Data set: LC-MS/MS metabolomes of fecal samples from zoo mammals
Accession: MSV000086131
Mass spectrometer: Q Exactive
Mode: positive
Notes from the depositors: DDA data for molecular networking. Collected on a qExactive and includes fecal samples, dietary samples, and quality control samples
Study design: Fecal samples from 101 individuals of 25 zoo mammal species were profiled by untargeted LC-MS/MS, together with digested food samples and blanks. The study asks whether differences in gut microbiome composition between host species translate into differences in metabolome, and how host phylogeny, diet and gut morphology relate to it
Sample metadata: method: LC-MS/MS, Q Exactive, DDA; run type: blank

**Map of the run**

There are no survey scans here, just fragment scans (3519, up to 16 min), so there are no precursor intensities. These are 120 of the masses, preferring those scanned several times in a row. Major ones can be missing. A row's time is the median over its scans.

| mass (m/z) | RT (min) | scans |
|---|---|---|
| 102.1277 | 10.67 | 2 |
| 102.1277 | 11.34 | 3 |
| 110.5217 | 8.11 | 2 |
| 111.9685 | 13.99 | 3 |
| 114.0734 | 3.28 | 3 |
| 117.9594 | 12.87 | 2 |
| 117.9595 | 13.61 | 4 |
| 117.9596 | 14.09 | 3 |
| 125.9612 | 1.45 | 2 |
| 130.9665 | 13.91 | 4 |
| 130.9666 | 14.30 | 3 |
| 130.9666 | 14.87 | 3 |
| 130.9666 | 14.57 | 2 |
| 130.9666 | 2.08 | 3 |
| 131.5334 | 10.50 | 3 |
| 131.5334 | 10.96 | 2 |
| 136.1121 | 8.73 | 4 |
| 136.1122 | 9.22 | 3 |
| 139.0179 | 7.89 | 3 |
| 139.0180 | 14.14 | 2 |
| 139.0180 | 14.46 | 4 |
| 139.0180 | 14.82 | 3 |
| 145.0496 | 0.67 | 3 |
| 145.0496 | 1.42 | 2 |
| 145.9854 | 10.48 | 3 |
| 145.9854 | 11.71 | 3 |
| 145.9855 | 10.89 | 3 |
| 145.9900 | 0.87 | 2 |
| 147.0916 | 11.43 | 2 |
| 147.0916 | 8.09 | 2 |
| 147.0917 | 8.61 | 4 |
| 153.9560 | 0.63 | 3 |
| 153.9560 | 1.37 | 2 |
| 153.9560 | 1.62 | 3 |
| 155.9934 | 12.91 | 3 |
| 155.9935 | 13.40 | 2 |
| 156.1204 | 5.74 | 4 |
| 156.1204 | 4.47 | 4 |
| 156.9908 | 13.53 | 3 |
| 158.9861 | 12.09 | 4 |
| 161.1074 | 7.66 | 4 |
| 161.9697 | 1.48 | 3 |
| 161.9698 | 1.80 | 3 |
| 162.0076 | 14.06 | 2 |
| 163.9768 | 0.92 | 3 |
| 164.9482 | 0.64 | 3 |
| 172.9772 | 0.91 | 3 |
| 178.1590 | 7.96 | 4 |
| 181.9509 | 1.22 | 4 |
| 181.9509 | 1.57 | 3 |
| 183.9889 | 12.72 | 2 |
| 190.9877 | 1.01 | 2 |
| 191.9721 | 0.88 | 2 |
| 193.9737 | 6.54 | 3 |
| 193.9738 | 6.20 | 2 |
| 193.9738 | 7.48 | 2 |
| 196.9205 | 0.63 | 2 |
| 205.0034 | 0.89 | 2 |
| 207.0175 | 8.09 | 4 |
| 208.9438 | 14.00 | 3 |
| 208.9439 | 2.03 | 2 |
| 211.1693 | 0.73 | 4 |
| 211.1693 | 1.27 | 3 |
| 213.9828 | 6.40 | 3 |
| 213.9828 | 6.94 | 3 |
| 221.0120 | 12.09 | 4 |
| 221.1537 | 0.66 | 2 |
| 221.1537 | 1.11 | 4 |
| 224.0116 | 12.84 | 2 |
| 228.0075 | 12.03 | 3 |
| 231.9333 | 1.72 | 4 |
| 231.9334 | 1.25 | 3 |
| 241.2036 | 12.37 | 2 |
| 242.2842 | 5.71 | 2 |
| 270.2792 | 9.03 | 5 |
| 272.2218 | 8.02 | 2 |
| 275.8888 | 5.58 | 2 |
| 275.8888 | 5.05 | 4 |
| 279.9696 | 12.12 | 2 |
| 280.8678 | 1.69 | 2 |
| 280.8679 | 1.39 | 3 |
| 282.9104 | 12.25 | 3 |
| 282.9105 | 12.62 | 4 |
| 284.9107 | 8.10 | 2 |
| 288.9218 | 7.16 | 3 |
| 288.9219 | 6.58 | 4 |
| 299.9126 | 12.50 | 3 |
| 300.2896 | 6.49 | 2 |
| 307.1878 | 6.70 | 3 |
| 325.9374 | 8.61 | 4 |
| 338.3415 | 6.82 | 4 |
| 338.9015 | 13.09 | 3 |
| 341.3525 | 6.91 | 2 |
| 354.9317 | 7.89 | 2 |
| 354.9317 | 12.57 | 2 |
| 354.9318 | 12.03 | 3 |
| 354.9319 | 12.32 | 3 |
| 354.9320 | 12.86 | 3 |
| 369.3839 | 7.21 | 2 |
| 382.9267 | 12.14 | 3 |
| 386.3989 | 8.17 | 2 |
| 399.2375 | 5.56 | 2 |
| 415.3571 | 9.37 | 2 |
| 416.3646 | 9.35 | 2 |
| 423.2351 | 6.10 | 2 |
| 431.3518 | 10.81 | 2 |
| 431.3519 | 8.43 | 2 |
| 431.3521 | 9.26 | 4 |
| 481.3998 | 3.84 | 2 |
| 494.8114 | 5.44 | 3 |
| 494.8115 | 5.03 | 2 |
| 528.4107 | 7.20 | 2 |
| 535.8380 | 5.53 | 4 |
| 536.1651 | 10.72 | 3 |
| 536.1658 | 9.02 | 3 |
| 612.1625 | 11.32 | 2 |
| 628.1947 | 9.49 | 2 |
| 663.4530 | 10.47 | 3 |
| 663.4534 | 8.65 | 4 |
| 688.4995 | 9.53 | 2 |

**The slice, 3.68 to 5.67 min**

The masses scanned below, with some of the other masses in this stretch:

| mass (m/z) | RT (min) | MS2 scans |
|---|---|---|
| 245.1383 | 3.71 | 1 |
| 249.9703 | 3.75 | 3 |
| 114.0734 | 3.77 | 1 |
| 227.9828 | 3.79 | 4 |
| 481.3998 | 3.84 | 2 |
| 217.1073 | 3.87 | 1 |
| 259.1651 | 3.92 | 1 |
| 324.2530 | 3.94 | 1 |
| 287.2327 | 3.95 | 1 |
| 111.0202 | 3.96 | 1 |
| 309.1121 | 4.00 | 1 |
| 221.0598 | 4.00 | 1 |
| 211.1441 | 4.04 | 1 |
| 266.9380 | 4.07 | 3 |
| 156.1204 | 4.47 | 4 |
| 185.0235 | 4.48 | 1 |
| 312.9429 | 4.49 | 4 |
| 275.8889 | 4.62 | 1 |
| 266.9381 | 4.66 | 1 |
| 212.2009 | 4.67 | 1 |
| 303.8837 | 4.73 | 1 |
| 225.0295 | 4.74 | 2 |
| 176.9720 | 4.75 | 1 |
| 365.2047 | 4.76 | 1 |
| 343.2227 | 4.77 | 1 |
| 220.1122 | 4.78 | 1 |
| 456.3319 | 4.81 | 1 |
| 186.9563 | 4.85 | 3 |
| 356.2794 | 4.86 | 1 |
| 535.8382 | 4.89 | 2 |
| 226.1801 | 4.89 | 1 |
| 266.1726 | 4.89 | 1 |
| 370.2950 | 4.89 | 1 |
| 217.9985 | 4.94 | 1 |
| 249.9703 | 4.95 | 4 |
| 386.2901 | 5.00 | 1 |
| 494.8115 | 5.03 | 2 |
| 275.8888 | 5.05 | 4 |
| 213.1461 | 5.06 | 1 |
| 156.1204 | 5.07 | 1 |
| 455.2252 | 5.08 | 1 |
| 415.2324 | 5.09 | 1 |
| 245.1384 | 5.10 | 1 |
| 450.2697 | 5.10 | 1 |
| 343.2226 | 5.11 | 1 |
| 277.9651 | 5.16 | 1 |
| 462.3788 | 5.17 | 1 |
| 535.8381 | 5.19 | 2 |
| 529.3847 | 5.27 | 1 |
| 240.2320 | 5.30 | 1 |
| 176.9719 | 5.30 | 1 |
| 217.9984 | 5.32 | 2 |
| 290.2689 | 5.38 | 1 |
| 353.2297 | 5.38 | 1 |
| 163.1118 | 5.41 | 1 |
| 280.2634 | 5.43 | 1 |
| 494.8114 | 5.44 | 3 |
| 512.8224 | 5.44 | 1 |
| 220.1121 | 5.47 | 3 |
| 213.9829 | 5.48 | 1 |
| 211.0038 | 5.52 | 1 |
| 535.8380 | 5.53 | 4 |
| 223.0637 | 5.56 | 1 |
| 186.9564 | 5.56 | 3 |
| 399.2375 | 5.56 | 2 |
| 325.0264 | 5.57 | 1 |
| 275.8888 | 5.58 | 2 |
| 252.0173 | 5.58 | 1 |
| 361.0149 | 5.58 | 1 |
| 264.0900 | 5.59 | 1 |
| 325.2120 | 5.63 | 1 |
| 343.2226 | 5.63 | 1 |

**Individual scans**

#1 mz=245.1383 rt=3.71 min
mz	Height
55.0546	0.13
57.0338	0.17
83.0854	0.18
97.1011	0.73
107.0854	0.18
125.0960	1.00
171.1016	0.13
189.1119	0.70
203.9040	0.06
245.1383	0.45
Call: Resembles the [M+H]+ spectrum of Diethyl 2-methyl-3-oxosuccinate (CCOC(=O)C(=O)C(C)C(=O)OCC, m/z 203.0914); the precursor differs by +C3H6. Likely C12H20O5, observed as [M+H]+. The link is tentative.
Annotated peaks:
  245.1383 C12H21O5+ precursor
  189.1119 C9H17O4+ (loss of C3H4O)
  171.1016 C9H15O3+ (loss of C3H6O2)
  125.0960 C8H13O+
  107.0854 C8H11+
  97.1011 C7H13+
  83.0854 C6H11+
  57.0338 C3H5O+
  55.0546 C4H7+

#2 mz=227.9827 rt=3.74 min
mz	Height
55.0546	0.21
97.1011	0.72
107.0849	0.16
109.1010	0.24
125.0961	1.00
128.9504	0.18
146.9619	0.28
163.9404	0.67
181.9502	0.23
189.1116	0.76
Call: Likely inorganic or metal-containing ion. This scan alone may not settle the call. (p = 0.78)

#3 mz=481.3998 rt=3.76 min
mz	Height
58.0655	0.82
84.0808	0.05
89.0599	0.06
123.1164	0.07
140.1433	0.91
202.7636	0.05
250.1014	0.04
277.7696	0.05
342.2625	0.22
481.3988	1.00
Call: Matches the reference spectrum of Bis(2,2,6,6-tetramethyl-4-piperidyl)sebacate. Formula C28H52N2O4, ion [M+H]+, structure CC1(C)CC(OC(=O)CCCCCCCCC(=O)OC2CC(C)(C)NC(C)(C)C2)CC(C)(C)N1.
Annotated peaks:
  481.3988 C28H53N2O4+ precursor
  140.1433 C9H18N+
  123.1164 C9H15+
  84.0808 C5H10N+ tetrahydropyridinium (piperidine type)
  58.0655 C3H8N+

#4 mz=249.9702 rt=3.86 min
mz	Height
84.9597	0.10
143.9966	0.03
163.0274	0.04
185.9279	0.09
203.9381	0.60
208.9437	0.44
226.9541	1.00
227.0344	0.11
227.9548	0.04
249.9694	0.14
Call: Likely inorganic or metal-containing ion. (p = 0.80)

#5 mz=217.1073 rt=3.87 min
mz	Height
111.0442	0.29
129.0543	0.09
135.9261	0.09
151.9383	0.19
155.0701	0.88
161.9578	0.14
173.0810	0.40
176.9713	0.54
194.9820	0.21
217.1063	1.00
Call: Tentative composition C10H17O5+. (p = 0.72).
Chance of each structure:
  Lactone G (AA-DEG), O=C1CCCCC(=O)OCCOCCO1 as [M+H]+, p=0.44
  bis(2-hydroxyethyl) hexanedioate, O=C(CCCCC(=O)OCCO)OCCO as [M+H-H2O]+, p=0.07
  something else, p=0.49
Annotated peaks:
  217.1063 C10H17O5+ precursor
  173.0810 C8H13O4+ (loss of C2H4O)
  155.0701 C8H11O3+ (loss of C2H6O2)
  129.0543 C6H9O3+ (loss of C4H8O2)
  111.0442 C6H7O2+

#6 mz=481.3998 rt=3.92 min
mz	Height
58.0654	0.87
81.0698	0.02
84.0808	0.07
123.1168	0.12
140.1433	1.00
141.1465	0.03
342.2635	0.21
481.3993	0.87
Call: Bis(2,2,6,6-tetramethyl-4-piperidyl)sebacate, C28H52N2O4, [M+H]+, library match (level 2). SMILES CC1(C)CC(OC(=O)CCCCCCCCC(=O)OC2CC(C)(C)NC(C)(C)C2)CC(C)(C)N1.
Annotated peaks:
  481.3993 C28H53N2O4+ precursor
  342.2635 C19H36NO4+
  140.1433 C9H18N+
  123.1168 C9H15+
  84.0808 C5H10N+ tetrahydropyridinium (piperidine type)
  81.0698 C6H9+
  58.0654 C3H8N+

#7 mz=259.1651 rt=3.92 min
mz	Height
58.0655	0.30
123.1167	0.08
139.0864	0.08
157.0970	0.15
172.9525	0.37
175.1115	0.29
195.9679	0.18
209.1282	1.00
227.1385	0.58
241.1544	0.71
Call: Likely formula C12H22N2O4 ([M+H]+, ion C12H23N2O4+). (p = 0.83). Class: Carboxylic acids and derivatives.
Annotated peaks:
  241.1544 C12H21N2O3+ (loss of H2O)
  227.1385 C11H19N2O3+ (loss of CH4O)
  209.1282 C11H17N2O2+
  157.0970 C7H13N2O2+
  139.0864 C7H11N2O+
  123.1167 C9H15+
  58.0655 C3H8N+

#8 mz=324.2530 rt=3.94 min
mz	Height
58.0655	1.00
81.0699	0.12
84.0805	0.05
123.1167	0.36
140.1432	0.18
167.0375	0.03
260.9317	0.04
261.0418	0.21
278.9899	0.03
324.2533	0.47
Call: Tentative composition C19H34NO3+. (p = 0.88).
Chance of each structure for C19H35NO4 [M+H-H2O]+:
  CC1(C)CC(OC(=O)CCCCCCCCC(=O)O)CC(C)(C)N1, p=0.17
  something else, p=0.83
Annotated peaks:
  324.2533 C19H34NO3+ precursor
  140.1432 C9H18N+
  123.1167 C9H15+
  84.0805 C5H10N+
  81.0699 C6H9+
  58.0655 C3H8N+

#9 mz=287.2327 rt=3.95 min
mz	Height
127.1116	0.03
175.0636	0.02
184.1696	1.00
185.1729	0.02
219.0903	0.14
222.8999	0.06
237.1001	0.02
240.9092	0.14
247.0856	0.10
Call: Tentative formulas, best first: C15H31N2O3+, score 0.15.

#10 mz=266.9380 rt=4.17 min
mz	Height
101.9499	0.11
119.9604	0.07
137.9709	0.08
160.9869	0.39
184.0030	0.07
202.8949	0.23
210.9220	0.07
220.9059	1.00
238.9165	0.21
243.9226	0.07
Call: Likely inorganic or metal-containing ion. (p = 0.80)

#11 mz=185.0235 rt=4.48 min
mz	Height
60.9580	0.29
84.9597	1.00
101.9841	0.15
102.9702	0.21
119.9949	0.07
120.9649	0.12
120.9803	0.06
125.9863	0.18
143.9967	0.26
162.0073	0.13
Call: Probably not a sample metabolite as such: calcium adduct ion, CaC5H9N2O3+. (p = 0.93)

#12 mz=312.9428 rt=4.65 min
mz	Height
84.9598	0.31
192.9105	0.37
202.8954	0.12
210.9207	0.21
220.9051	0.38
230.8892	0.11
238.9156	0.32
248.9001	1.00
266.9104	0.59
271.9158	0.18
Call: Likely inorganic or metal-containing ion. (p = 0.80)

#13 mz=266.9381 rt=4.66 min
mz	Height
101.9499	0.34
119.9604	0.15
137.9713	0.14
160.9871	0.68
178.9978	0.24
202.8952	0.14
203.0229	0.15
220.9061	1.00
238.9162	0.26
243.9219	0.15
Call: Likely inorganic or metal-containing ion. (p = 0.80)

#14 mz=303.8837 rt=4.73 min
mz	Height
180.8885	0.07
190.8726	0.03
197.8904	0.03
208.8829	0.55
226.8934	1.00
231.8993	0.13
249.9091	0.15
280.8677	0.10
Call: Likely inorganic or metal-containing ion. (p = 0.80)

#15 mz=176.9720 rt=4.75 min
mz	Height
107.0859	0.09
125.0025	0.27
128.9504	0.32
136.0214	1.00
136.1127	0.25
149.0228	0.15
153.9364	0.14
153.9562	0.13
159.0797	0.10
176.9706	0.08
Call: No annotation.

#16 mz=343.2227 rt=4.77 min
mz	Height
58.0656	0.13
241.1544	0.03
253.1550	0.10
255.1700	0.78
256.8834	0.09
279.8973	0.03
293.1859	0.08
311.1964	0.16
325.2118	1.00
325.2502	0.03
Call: Likely formula C17H30N2O5 ([M+H]+, ion C17H31N2O5+). (p = 0.90).
Chance of each structure for C17H30N2O5 [M+H]+:
  CCCCC12CN3CC(C)(CN(C1)C3C(O)C(O)C(O)CO)C2=O, p=0.21
  something else, p=0.79
Annotated peaks:
  325.2118 C17H29N2O4+ (loss of H2O)
  311.1964 C16H27N2O4+ (loss of CH4O)
  293.1859 C16H25N2O3+
  255.1700 C13H23N2O3+ (loss of C4H8O2)
  253.1550 C13H21N2O3+ (loss of C4H10O2)
  58.0656 C3H8N+

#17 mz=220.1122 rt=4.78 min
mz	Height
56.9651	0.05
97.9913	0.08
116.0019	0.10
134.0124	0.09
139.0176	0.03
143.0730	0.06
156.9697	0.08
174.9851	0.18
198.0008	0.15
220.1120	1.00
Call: Likely formula C16H13N ([M+H]+, ion C16H14N+).

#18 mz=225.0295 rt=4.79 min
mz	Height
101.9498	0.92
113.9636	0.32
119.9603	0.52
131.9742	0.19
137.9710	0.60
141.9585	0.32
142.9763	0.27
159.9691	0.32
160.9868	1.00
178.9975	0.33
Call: Likely inorganic or metal-containing ion. (p = 0.80)

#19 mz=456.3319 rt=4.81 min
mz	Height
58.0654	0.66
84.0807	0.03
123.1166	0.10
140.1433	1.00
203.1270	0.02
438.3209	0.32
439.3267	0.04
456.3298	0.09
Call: Likely formula C25H45NO6 ([M+H]+, ion C25H46NO6+). (p = 0.73).
Annotated peaks:
  456.3298 C25H46NO6+ precursor
  438.3209 C25H44NO5+ (loss of H2O)
  140.1433 C9H18N+
  123.1166 C9H15+
  58.0654 C3H8N+

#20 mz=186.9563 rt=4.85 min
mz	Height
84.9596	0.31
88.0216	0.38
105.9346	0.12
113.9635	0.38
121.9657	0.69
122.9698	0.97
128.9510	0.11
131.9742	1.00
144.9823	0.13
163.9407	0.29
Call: Likely inorganic or metal-containing ion. (p = 0.80)

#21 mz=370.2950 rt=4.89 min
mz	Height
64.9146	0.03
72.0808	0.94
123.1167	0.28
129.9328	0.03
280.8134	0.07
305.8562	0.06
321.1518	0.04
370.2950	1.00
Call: The ion is C21H40NO4+. (p = 1.00).
Annotated peaks:
  370.2950 C21H40NO4+ precursor
  123.1167 C9H15+
  72.0808 C4H10N+

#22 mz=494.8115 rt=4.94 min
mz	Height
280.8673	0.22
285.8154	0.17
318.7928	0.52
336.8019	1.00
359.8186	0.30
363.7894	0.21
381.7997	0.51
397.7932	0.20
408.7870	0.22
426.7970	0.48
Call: Likely inorganic or metal-containing ion. (p = 0.80)

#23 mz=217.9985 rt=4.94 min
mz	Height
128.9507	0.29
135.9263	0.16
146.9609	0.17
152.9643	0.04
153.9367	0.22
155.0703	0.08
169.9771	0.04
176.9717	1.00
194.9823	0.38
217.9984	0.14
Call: Likely inorganic or metal-containing ion. (p = 0.80)

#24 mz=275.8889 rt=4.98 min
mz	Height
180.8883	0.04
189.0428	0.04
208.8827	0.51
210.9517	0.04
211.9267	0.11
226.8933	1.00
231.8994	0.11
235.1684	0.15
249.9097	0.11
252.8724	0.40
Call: Likely inorganic or metal-containing ion. (p = 0.80)

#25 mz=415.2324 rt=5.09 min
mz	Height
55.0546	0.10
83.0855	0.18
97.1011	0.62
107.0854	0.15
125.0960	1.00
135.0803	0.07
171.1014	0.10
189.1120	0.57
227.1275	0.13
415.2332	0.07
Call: The ion is C21H35O8+. (p = 0.94).
Annotated peaks:
  415.2332 C21H35O8+ precursor
  227.1275 C12H19O4+
  189.1120 C9H17O4+
  171.1014 C9H15O3+
  135.0803 C9H11O+
  125.0960 C8H13O+
  107.0854 C8H11+
  97.1011 C7H13+
  83.0855 C6H11+
  55.0546 C4H7+

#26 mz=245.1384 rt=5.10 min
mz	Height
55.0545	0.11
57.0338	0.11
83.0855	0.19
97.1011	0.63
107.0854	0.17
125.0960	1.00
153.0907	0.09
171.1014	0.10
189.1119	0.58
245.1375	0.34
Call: The ion is C12H21O5+. (p = 1.00).
Annotated peaks:
  245.1375 C12H21O5+ precursor
  189.1119 C9H17O4+ (loss of C3H4O)
  171.1014 C9H15O3+ (loss of C3H6O2)
  153.0907 C9H13O2+ (loss of C3H8O3)
  125.0960 C8H13O+
  107.0854 C8H11+
  97.1011 C7H13+
  83.0855 C6H11+
  57.0338 C3H5O+
  55.0545 C4H7+

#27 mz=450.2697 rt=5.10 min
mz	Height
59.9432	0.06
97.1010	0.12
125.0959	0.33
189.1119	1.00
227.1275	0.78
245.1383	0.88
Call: Tentative composition C21H40NO9+.
Annotated peaks:
  245.1383 C12H21O5+
  227.1275 C12H19O4+
  189.1119 C9H17O4+
  125.0959 C8H13O+
  97.1010 C7H13+

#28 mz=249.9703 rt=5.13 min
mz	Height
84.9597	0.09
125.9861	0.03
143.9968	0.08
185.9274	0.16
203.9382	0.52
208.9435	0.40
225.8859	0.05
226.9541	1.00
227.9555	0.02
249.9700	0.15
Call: Likely inorganic or metal-containing ion. (p = 0.80)

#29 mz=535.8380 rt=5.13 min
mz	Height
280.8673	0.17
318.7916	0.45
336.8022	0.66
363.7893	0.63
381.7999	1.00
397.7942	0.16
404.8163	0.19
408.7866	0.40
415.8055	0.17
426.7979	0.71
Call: Likely inorganic or metal-containing ion. (p = 0.80)

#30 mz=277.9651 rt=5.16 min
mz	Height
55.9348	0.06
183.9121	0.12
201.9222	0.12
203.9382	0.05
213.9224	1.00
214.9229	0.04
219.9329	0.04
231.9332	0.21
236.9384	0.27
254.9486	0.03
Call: Likely inorganic or metal-containing ion. (p = 0.80)

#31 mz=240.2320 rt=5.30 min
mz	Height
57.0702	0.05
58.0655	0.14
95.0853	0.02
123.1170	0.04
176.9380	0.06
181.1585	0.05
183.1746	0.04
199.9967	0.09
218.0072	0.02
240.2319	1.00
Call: The ion is C15H30NO+. (p = 0.96).
Annotated peaks:
  240.2319 C15H30NO+ precursor
  183.1746 C12H23O+ (loss of C3H7N)
  181.1585 C12H21O+ (loss of C3H9N)
  123.1170 C9H15+
  95.0853 C7H11+
  58.0655 C3H8N+
  57.0702 C4H9+

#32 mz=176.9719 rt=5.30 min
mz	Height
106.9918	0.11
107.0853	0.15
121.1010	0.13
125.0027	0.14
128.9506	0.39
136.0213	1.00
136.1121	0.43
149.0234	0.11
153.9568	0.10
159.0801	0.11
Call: Unknown.

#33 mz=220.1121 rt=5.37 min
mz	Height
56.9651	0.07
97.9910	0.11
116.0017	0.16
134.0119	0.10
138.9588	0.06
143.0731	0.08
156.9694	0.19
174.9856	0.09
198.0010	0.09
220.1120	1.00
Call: Likely formula C16H13N ([M+H]+, ion C16H14N+).

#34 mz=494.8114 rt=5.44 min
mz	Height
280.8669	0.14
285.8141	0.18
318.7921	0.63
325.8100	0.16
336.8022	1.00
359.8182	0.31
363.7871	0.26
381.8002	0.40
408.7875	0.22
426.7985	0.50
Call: Likely inorganic or metal-containing ion. (p = 0.80)

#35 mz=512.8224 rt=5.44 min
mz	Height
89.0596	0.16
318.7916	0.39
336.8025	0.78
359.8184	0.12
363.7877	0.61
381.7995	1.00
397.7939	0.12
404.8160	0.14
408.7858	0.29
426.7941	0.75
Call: Likely inorganic or metal-containing ion. (p = 0.80)

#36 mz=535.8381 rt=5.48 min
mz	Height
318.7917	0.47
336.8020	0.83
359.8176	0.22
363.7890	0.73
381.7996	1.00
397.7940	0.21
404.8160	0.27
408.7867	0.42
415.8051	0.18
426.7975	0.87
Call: Likely inorganic or metal-containing ion. (p = 0.80)

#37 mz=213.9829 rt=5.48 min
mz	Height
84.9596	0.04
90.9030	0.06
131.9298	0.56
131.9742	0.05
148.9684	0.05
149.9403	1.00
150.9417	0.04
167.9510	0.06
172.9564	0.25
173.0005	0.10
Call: Likely inorganic or metal-containing ion. (p = 0.80)

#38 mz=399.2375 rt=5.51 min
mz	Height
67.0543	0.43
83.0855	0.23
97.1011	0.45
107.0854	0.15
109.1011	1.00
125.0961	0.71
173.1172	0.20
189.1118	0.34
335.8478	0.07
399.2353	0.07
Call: Likely formula C21H34O7 ([M+H]+, ion C21H35O7+). (p = 0.71).
Annotated peaks:
  399.2353 C21H35O7+ precursor
  189.1118 C9H17O4+
  173.1172 C9H17O3+
  125.0961 C8H13O+
  109.1011 C8H13+
  107.0854 C8H11+
  97.1011 C7H13+
  83.0855 C6H11+
  67.0543 C5H7+

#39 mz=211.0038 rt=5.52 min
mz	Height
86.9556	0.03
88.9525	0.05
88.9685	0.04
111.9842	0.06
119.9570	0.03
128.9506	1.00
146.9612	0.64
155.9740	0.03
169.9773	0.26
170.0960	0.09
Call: Likely inorganic or metal-containing ion. (p = 0.80)

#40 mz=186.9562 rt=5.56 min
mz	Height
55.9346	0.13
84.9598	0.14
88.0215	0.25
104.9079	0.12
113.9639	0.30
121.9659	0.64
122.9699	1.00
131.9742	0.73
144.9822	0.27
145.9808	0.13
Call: Likely inorganic or metal-containing ion. (p = 0.80)

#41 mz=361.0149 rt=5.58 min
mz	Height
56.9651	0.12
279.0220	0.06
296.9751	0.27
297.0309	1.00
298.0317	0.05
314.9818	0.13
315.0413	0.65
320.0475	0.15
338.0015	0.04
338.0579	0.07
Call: Tentative formulas, best first: C12H13N2O7S2+, score 0.12.

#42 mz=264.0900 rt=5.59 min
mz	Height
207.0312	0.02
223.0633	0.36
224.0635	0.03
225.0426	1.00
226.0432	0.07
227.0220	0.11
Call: Likely siloxane background ion. (p = 0.95)

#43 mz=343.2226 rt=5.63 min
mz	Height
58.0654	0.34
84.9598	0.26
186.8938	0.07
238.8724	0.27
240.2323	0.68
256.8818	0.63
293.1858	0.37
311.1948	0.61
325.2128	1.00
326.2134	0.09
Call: Likely formula C17H30N2O5 ([M+H]+, ion C17H31N2O5+). (p = 0.91).
Chance of each structure for C17H30N2O5 [M+H]+:
  CCCCC12CN3CC(C)(CN(C1)C3C(O)C(O)C(O)CO)C2=O, p=0.40
  something else, p=0.60
Annotated peaks:
  325.2128 C17H29N2O4+ (loss of H2O)
  293.1858 C16H25N2O3+
  240.2323 C15H30NO+
  58.0654 C3H8N+

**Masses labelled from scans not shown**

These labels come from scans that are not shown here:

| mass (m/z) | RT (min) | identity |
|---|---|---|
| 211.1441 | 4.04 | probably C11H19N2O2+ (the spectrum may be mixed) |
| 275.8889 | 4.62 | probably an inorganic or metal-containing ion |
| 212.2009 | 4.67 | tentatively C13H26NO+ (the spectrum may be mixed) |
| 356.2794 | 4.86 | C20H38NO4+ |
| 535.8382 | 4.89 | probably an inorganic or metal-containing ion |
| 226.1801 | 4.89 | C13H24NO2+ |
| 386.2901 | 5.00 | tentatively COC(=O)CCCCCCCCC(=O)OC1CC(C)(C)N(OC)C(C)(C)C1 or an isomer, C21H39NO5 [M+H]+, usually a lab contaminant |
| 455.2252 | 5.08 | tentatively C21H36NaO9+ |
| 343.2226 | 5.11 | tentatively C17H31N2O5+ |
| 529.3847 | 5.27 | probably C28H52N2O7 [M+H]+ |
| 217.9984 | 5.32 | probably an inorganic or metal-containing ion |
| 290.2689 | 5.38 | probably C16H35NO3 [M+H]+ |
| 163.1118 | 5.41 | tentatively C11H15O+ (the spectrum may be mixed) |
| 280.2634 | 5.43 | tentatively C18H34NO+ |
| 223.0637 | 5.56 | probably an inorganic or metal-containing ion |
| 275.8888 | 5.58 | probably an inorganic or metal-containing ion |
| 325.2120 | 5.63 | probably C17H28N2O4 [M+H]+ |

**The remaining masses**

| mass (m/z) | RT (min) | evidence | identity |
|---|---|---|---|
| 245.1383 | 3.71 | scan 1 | probably C12H20O5 [M+H]+ |
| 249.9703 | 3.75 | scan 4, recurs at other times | probably an inorganic or metal-containing ion (perhaps background, or a peak's tail) |
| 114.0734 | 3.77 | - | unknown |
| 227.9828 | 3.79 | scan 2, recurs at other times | probably an inorganic or metal-containing ion (perhaps background, or a peak's tail) |
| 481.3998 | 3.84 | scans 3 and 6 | putatively Bis(2,2,6,6-tetramethyl-4-piperidyl)sebacate, C28H52N2O4 [M+H]+, usually a lab contaminant |
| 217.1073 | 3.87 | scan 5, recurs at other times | tentatively C10H17O5+ (perhaps background, or a peak's tail) |
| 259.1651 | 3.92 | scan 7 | probably C12H22N2O4 [M+H]+ |
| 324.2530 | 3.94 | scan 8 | tentatively C19H34NO3+ |
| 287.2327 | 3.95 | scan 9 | unknown |
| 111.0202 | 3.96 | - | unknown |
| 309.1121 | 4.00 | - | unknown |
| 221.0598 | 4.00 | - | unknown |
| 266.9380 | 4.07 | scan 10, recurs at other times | probably an inorganic or metal-containing ion (perhaps background, or a peak's tail) |
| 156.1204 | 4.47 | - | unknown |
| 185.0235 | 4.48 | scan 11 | probably a calcium adduct ion |
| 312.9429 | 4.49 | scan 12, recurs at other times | probably an inorganic or metal-containing ion (perhaps background, or a peak's tail) |
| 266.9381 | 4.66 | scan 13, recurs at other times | probably an inorganic or metal-containing ion (perhaps background, or a peak's tail) |
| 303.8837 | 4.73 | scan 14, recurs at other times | probably an inorganic or metal-containing ion (perhaps background, or a peak's tail) |
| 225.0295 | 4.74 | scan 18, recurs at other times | probably an inorganic or metal-containing ion (perhaps background, or a peak's tail) |
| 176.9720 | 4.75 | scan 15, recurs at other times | unknown (perhaps background, or a peak's tail) |
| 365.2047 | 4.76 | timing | probably [M+Na]+ of the molecule that gives 343.2227 (C17H30N2O5) |
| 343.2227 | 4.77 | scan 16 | probably C17H30N2O5 [M+H]+ |
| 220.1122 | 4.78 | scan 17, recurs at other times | probably C16H13N [M+H]+ (perhaps background, or a peak's tail) |
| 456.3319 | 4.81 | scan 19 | probably C25H45NO6 [M+H]+ |
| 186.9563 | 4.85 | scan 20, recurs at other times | probably an inorganic or metal-containing ion (perhaps background, or a peak's tail) |
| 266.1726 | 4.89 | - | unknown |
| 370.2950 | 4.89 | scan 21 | C21H40NO4+ |
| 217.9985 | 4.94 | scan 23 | probably an inorganic or metal-containing ion |
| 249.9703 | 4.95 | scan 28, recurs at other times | probably an inorganic or metal-containing ion (perhaps background, or a peak's tail) |
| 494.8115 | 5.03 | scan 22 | probably an inorganic or metal-containing ion |
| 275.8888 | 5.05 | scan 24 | probably an inorganic or metal-containing ion |
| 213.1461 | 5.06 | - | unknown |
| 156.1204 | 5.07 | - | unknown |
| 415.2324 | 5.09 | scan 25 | C21H35O8+ |
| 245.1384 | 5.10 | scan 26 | C12H21O5+ |
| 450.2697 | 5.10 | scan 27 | tentatively C21H40NO9+ |
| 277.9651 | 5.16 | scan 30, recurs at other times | probably an inorganic or metal-containing ion (perhaps background, or a peak's tail) |
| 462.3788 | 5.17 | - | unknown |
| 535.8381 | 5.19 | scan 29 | probably an inorganic or metal-containing ion |
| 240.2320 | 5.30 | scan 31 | C15H30NO+ |
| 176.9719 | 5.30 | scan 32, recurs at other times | unknown (perhaps background, or a peak's tail) |
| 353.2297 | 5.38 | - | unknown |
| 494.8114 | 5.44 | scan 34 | probably an inorganic or metal-containing ion |
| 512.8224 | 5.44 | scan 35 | probably an inorganic or metal-containing ion |
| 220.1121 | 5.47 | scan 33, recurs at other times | probably C16H13N [M+H]+ (perhaps background, or a peak's tail) |
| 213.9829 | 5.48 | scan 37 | probably an inorganic or metal-containing ion |
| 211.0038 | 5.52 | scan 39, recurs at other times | probably an inorganic or metal-containing ion (perhaps background, or a peak's tail) |
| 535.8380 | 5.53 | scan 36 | probably an inorganic or metal-containing ion |
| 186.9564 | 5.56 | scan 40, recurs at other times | probably an inorganic or metal-containing ion (perhaps background, or a peak's tail) |
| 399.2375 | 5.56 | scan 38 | probably C21H34O7 [M+H]+ |
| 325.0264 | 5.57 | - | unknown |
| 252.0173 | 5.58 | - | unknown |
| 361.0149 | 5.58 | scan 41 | unknown |
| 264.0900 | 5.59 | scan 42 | probably a siloxane background ion |
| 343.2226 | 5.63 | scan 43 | probably C17H30N2O5 [M+H]+ |

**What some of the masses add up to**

- At 4.77 min, 2 masses probably come from one molecule, C17H30N2O5: 343.2227 [M+H]+ and 365.2047 [M+Na]+.